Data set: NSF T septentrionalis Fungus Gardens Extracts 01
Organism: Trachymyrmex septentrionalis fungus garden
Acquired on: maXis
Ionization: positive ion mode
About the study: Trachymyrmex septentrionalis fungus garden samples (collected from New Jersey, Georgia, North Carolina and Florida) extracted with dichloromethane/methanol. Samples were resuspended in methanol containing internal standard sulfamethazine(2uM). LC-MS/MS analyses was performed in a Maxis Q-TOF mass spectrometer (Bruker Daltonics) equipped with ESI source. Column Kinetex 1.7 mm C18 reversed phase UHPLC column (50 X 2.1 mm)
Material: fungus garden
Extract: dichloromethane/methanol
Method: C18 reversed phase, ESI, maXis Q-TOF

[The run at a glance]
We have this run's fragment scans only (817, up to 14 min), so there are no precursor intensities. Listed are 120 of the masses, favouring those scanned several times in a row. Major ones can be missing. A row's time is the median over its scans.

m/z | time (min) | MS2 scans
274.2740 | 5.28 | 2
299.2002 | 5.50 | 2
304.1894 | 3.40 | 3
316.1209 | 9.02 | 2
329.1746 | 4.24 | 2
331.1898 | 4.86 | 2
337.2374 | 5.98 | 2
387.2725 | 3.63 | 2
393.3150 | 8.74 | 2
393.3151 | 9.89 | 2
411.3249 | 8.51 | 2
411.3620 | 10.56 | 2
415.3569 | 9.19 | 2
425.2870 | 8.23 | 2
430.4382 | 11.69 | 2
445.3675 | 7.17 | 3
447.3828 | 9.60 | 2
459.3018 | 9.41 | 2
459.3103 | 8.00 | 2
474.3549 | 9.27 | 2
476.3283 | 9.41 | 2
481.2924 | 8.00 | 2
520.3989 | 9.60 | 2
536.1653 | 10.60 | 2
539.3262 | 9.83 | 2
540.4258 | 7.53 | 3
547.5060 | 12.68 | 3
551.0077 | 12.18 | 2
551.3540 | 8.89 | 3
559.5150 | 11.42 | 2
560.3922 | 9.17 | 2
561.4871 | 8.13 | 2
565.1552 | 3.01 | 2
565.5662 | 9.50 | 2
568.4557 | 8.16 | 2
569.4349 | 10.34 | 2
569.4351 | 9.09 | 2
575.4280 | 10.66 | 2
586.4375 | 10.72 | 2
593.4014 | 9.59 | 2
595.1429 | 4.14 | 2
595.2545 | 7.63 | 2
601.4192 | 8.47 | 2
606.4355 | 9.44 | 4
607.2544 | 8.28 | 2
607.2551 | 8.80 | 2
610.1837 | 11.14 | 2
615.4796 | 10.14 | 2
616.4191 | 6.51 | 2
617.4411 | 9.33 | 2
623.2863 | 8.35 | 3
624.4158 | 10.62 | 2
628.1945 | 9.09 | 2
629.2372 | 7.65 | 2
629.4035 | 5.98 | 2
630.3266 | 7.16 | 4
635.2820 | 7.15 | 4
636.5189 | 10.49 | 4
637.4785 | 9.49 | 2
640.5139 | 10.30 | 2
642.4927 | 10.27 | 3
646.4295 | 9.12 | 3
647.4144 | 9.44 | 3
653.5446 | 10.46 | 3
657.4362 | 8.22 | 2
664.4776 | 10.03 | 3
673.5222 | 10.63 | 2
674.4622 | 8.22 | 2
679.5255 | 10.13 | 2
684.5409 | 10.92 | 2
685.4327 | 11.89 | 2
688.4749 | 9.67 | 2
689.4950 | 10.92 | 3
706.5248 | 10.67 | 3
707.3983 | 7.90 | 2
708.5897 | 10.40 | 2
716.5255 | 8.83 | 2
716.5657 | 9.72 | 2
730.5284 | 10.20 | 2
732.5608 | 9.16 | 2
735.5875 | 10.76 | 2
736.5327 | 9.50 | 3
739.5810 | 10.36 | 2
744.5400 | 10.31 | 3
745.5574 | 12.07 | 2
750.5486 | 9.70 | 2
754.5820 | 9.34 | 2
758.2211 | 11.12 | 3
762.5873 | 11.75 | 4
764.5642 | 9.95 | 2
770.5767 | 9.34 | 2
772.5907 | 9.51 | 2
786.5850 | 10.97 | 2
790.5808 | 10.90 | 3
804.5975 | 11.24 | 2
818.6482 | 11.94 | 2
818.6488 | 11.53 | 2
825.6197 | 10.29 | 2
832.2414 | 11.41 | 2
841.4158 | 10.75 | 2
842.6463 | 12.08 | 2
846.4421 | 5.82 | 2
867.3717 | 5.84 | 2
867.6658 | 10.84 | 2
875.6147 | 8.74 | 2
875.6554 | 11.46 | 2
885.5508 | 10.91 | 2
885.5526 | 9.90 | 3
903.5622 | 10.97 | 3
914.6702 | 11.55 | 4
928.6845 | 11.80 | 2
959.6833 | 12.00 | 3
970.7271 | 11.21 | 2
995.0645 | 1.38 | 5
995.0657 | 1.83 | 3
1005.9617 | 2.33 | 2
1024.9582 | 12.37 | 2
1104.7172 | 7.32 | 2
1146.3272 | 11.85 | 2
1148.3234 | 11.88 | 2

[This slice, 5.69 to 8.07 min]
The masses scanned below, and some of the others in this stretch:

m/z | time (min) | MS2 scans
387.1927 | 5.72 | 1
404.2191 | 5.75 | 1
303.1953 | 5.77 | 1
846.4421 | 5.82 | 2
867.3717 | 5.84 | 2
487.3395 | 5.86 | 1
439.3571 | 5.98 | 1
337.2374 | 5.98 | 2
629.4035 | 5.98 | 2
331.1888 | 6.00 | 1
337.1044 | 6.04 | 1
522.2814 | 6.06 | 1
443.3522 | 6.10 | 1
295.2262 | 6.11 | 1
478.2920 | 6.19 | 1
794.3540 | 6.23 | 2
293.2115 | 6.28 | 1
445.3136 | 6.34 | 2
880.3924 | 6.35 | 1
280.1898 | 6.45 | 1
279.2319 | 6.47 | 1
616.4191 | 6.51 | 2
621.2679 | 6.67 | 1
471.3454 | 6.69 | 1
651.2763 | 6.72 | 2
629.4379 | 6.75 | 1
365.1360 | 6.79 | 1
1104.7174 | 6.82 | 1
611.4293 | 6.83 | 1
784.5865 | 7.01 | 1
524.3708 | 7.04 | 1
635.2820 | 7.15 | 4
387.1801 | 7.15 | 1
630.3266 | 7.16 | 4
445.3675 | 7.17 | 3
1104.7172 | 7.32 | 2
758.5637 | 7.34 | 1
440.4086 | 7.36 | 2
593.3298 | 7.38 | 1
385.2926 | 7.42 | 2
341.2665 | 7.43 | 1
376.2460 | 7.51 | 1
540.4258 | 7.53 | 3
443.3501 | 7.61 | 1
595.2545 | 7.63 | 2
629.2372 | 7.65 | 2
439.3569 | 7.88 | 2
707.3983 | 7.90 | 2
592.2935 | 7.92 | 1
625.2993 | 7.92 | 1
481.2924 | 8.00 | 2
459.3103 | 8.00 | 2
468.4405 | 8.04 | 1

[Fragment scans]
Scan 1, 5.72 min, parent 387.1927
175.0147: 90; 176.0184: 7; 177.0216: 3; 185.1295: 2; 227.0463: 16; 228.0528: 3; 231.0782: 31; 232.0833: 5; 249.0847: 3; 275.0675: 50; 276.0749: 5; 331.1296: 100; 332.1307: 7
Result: Best ion formula, uncertain: C19H32O6P+. (p = 0.66).
Candidates for C19H31O6P [M+H]+, with the chance of each:
CC(C)(C)c1ccc(OP2(=O)OCC(CO)(CO)CO2)c(C(C)(C)C)c1 (in silico) (18%)
none of these (82%)
Assigned peaks:
331.1296: C15H24O6P+ (loss of C4H8)
275.0675: C11H16O6P+
231.0782: C10H16O4P+
227.0463: C10H12O4P+
175.0147: C6H8O4P+

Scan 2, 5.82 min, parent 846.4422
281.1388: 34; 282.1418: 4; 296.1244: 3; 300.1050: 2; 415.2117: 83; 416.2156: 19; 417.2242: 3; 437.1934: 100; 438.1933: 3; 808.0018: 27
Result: Best ion formula, uncertain: C48H64NO12+. This ion alone may not settle the call. (p = 0.75).
Assigned peaks:
437.1934: C26H29O6+
415.2117: C24H31O6+
281.1388: C15H21O5+

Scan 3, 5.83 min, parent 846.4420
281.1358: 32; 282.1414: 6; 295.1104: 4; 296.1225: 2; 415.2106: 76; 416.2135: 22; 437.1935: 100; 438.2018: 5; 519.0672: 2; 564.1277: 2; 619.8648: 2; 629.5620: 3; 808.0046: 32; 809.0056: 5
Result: Best ion formula, uncertain: C48H64NO12+. This ion alone may not settle the call. (p = 0.76).
Assigned peaks:
437.1935: C26H29O6+
415.2106: C24H31O6+

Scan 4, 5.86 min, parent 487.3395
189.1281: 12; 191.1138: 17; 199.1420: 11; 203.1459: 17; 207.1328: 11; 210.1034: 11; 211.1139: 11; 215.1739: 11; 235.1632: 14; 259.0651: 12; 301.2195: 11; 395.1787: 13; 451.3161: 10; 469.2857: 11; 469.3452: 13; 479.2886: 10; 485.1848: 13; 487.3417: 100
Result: Best ion formula, uncertain: C30H47O5+. A better scan would help confirm this. Much of the strong signal is not assigned to this ion.

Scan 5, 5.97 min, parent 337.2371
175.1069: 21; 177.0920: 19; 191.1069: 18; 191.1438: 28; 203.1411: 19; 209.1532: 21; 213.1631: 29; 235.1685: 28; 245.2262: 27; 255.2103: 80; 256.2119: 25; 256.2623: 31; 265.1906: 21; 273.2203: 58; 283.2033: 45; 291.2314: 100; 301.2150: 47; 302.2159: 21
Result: Ion formula C20H33O4+; adduct and structure open. A better scan would help confirm this. (p = 0.97).
Candidates, with the chance of each:
PGB1, CCCCCC(O)C=CC1=C(CCCCCCC(=O)O)C(=O)CC1 as [M+H]+ (5%)
Salvicin, CC(=CCO)CCC1(C)C(C)CC(O)C2(C)C(C(=O)O)=CCCC12 as [M+H]+ (5%)
alprostadil, CCCCCC(O)C=CC1C(O)CC(=O)C1CCCCCCC(=O)O as [M+H-H2O]+ (3%)
none of these (87%)
Assigned peaks:
301.2150: C20H29O2+ (loss of 2 H2O)
291.2314: C19H31O2+ (loss of CH2O2)
273.2203: C19H29O+ (loss of CH2O2 + H2O)
255.2103: C19H27+
245.2262: C18H29+ (loss of C2H4O4)
235.1685: C15H23O2+
209.1532: C13H21O2+
191.1438: C13H19O+
191.1069: C12H15O2+

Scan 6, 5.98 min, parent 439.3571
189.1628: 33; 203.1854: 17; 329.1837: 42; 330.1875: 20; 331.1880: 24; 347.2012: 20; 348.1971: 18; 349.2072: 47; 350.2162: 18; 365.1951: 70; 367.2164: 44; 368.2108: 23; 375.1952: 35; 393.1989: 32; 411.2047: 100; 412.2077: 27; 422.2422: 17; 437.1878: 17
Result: Ion formula C30H47O2+; adduct and structure open. A better scan would help confirm this. Much of the strong signal is not assigned to this ion.

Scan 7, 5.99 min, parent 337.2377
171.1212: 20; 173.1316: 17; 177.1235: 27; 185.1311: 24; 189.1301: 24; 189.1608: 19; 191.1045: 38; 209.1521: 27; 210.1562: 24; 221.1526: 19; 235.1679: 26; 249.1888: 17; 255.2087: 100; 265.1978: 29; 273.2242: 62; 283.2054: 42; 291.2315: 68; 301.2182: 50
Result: Ion formula C20H33O4+; adduct and structure open. Much of the strong signal is not assigned to this ion.

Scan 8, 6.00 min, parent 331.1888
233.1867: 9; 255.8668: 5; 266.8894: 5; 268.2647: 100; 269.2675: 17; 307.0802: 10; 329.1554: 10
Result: Best ion formula, uncertain: C18H28NaO4+. This ion alone may not settle the call. Much of the strong signal is not assigned to this ion.

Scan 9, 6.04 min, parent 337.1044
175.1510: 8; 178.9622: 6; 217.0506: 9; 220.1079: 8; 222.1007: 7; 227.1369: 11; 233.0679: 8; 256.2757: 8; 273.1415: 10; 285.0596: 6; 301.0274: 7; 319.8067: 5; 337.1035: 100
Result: Best ion formula, uncertain: C18H18NaO5+. This ion alone may not settle the call.

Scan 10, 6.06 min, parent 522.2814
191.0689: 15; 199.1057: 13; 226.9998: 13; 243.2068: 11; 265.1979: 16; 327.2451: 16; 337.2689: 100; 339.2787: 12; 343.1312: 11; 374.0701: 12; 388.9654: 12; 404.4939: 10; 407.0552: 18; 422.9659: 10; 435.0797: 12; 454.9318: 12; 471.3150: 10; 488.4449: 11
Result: Best ion formula, uncertain: C24H45NO9P+. A better scan would help confirm this.

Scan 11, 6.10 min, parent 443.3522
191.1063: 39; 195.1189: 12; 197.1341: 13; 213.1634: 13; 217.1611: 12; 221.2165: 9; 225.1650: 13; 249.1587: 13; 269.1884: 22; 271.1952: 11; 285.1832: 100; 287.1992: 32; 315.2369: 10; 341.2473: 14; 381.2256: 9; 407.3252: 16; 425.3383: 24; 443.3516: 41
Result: Ion formula C29H47O3+; adduct and structure open.

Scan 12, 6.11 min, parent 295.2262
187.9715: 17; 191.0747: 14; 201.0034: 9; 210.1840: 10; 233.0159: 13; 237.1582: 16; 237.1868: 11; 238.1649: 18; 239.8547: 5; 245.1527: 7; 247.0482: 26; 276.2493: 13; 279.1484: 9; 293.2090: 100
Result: Best ion formula, uncertain: C18H31O3+. This ion alone may not settle the call. Much of the strong signal is not assigned to this ion.

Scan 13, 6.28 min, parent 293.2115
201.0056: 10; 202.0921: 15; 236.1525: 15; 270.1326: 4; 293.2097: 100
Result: Best ion formula, uncertain: C18H29O3+. A better scan would help confirm this.

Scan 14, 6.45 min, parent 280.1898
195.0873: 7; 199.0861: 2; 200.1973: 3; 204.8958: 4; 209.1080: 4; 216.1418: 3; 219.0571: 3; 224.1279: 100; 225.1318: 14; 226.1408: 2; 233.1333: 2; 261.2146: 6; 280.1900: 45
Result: Ion C16H26NO3+, likely [M+H]+ of C16H25NO3; structure open. A better scan would help confirm this. (p = 0.72).
Assigned peaks:
280.1900: C16H26NO3+ precursor
224.1279: C12H18NO3+ (loss of C4H8)

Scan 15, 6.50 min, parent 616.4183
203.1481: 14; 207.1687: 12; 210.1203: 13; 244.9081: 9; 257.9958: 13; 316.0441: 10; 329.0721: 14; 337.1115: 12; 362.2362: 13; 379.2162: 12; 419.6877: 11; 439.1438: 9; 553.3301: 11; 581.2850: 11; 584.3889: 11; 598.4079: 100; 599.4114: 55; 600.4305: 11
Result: Best ion formula, uncertain: C34H59NNaO7+.

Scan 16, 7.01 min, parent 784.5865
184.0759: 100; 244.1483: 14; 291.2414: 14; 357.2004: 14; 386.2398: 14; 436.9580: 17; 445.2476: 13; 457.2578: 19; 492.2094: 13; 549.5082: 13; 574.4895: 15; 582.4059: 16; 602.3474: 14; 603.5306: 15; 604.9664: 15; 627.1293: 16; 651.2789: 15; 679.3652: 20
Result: Best ion formula, uncertain: C44H83NO8P+.

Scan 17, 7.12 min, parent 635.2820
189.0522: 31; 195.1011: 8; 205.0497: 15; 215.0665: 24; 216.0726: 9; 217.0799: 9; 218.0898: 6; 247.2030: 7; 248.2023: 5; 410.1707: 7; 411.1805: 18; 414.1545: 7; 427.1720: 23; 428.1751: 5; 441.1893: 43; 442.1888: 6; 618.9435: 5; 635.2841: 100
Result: Ion C34H44NaO10+, likely [M+Na]+ of C34H44O10; structure open. A better scan would help confirm this. (p = 0.91).
Assigned peaks:
635.2841: C34H44NaO10+ precursor
427.1720: C22H28NaO7+
411.1805: C24H27O6+
247.2030: C15H28NaO+
205.0497: C11H9O4+
195.1011: C11H15O3+
189.0522: C9H10NaO3+

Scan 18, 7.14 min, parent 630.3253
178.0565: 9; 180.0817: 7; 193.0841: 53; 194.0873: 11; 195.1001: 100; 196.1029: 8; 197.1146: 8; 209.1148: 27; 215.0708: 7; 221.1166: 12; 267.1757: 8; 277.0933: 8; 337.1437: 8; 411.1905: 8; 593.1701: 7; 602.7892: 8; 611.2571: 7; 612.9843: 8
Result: Appears at about the same time as scan 17, and the two masses fit one molecule, C34H44O10, as [M+Na]+ there and [M+NH4]+ here. That would make the ion C34H48NO10+.

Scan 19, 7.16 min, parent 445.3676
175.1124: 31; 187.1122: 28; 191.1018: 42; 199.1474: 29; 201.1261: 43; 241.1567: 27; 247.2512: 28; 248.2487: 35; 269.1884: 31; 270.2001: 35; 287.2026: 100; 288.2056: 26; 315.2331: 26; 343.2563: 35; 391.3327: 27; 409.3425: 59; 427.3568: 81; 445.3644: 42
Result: Best ion formula, uncertain: C29H49O3+.

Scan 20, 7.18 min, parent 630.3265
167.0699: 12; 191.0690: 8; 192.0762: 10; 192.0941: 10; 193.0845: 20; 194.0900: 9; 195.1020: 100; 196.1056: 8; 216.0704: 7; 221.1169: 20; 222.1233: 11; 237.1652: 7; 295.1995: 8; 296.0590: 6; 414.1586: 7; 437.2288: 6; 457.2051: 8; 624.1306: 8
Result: Elutes with scan 17, and the two masses fit one molecule, C34H44O10, as [M+Na]+ there and [M+NH4]+ here. So this ion is probably C34H48NO10+.
Assigned peaks:
457.2051: C22H33O10+
221.1169: C13H17O3+
216.0704: C5H14NO8+
195.1020: C11H15O3+
192.0941: C15H12+•
167.0699: C9H11O3+

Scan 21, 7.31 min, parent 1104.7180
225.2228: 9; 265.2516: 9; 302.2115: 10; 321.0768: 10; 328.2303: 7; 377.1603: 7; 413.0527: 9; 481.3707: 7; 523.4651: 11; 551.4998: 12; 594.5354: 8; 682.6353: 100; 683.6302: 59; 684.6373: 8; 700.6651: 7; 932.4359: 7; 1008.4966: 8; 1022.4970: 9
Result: Best ion formula, uncertain: C54H107NO19P+. A better scan would help confirm this. (p = 0.69).
Candidates for C54H106NO19P [M+H]+, with the chance of each:
MIPC-D (C24), CCCCCCCCCCCCCCCCCCCCCC(O)C(O)C(=O)NC(COP(=O)(O)OC1C(O)C(O)C(O)C(O)C1OC1OC(CO)C(O)C(O)C1O)C(O)C(O)CCCCCCCCCCCCCC (13%)
none of these (87%)
Assigned peaks:
682.6353: C42H84NO5+
377.1603: C20H25O7+
321.0768: C19H13O5+
302.2115: C19H28NO2+
265.2516: C18H33O+

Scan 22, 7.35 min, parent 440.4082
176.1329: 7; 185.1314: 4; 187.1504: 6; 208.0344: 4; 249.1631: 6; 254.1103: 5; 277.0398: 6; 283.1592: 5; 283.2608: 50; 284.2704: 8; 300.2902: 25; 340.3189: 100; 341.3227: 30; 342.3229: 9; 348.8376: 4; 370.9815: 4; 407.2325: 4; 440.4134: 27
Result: Ion formula C27H54NO3+; adduct and structure open. A better scan would help confirm this.

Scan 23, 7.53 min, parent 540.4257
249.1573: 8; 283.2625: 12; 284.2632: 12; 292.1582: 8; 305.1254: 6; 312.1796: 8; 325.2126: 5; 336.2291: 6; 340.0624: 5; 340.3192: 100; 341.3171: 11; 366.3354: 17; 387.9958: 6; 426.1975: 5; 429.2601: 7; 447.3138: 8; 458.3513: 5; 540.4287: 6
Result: Best ion formula, uncertain: C31H58NO6+. (p = 0.83).
Assigned peaks:
540.4287: C31H58NO6+ precursor
366.3354: C23H44NO2+
340.3192: C21H42NO2+
312.1796: C16H26NO5+
283.2625: C18H35O2+

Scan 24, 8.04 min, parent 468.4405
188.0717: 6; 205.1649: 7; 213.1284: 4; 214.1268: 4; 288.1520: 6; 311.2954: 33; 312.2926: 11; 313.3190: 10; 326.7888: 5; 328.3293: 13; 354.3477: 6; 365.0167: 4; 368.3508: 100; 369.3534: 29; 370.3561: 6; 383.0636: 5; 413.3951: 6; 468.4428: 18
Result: Ion formula C29H58NO3+; adduct and structure open. A better scan would help confirm this. (p = 0.96).
Assigned peaks:
468.4428: C29H58NO3+ precursor
368.3508: C23H46NO2+
311.2954: C20H39O2+

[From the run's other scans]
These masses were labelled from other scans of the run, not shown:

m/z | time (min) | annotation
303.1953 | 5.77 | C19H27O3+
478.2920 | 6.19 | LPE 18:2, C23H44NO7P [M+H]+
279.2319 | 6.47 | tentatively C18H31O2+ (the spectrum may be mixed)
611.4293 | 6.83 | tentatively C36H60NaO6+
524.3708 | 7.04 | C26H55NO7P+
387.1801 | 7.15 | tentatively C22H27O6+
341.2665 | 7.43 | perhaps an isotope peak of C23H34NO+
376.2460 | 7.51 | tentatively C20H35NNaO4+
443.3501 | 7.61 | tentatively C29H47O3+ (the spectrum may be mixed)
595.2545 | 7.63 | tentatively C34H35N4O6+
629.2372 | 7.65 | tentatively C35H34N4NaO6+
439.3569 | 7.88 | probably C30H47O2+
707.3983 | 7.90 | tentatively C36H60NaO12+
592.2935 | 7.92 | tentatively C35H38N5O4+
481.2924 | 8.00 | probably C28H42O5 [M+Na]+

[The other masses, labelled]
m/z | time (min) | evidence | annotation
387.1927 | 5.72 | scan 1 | tentatively C19H32O6P+
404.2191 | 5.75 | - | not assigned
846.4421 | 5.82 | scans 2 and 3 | tentatively C48H64NO12+
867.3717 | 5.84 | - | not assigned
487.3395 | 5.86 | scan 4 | tentatively C30H47O5+ (the spectrum may be mixed)
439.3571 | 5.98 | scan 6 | probably C30H47O2+ (the spectrum may be mixed)
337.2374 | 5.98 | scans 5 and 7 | probably C20H33O4+
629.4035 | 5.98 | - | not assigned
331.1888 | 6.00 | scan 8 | tentatively C18H28NaO4+ (the spectrum may be mixed)
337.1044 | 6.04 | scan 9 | tentatively C18H18NaO5+
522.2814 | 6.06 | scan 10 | tentatively C24H45NO9P+
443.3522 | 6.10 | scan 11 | probably C29H47O3+
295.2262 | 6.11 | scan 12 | tentatively C18H31O3+ (the spectrum may be mixed)
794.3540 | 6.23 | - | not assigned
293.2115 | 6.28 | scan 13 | tentatively C18H29O3+
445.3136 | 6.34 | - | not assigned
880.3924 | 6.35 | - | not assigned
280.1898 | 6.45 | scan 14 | probably C16H25NO3 [M+H]+
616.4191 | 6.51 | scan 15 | tentatively C34H59NNaO7+
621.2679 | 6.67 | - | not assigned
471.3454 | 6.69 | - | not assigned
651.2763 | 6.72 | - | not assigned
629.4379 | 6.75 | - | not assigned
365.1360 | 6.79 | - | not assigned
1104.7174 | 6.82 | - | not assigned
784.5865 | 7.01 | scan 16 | tentatively C44H83NO8P+
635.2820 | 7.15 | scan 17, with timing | probably [M+Na]+ of the molecule that gives 630.3266 (C34H44O10)
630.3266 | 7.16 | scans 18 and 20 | probably C34H44O10 [M+NH4]+
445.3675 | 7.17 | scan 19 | tentatively C29H49O3+
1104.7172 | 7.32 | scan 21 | tentatively C54H107NO19P+
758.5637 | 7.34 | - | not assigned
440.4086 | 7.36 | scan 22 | probably C27H54NO3+
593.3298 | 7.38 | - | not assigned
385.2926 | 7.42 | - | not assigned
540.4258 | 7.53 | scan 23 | tentatively C31H58NO6+
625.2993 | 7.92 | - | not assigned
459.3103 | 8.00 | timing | probably [M+H]+ of the molecule that gives 481.2924 (C28H42O5)
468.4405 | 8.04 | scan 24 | probably C29H58NO3+

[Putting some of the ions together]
- At 7.16 min, 2 masses probably come from one molecule, C34H44O10: 630.3266 [M+NH4]+ and 635.2820 [M+Na]+.
- At 8.00 min, 2 masses probably come from one molecule, C28H42O5: 481.2924 [M+Na]+ and 459.3103 [M+H]+.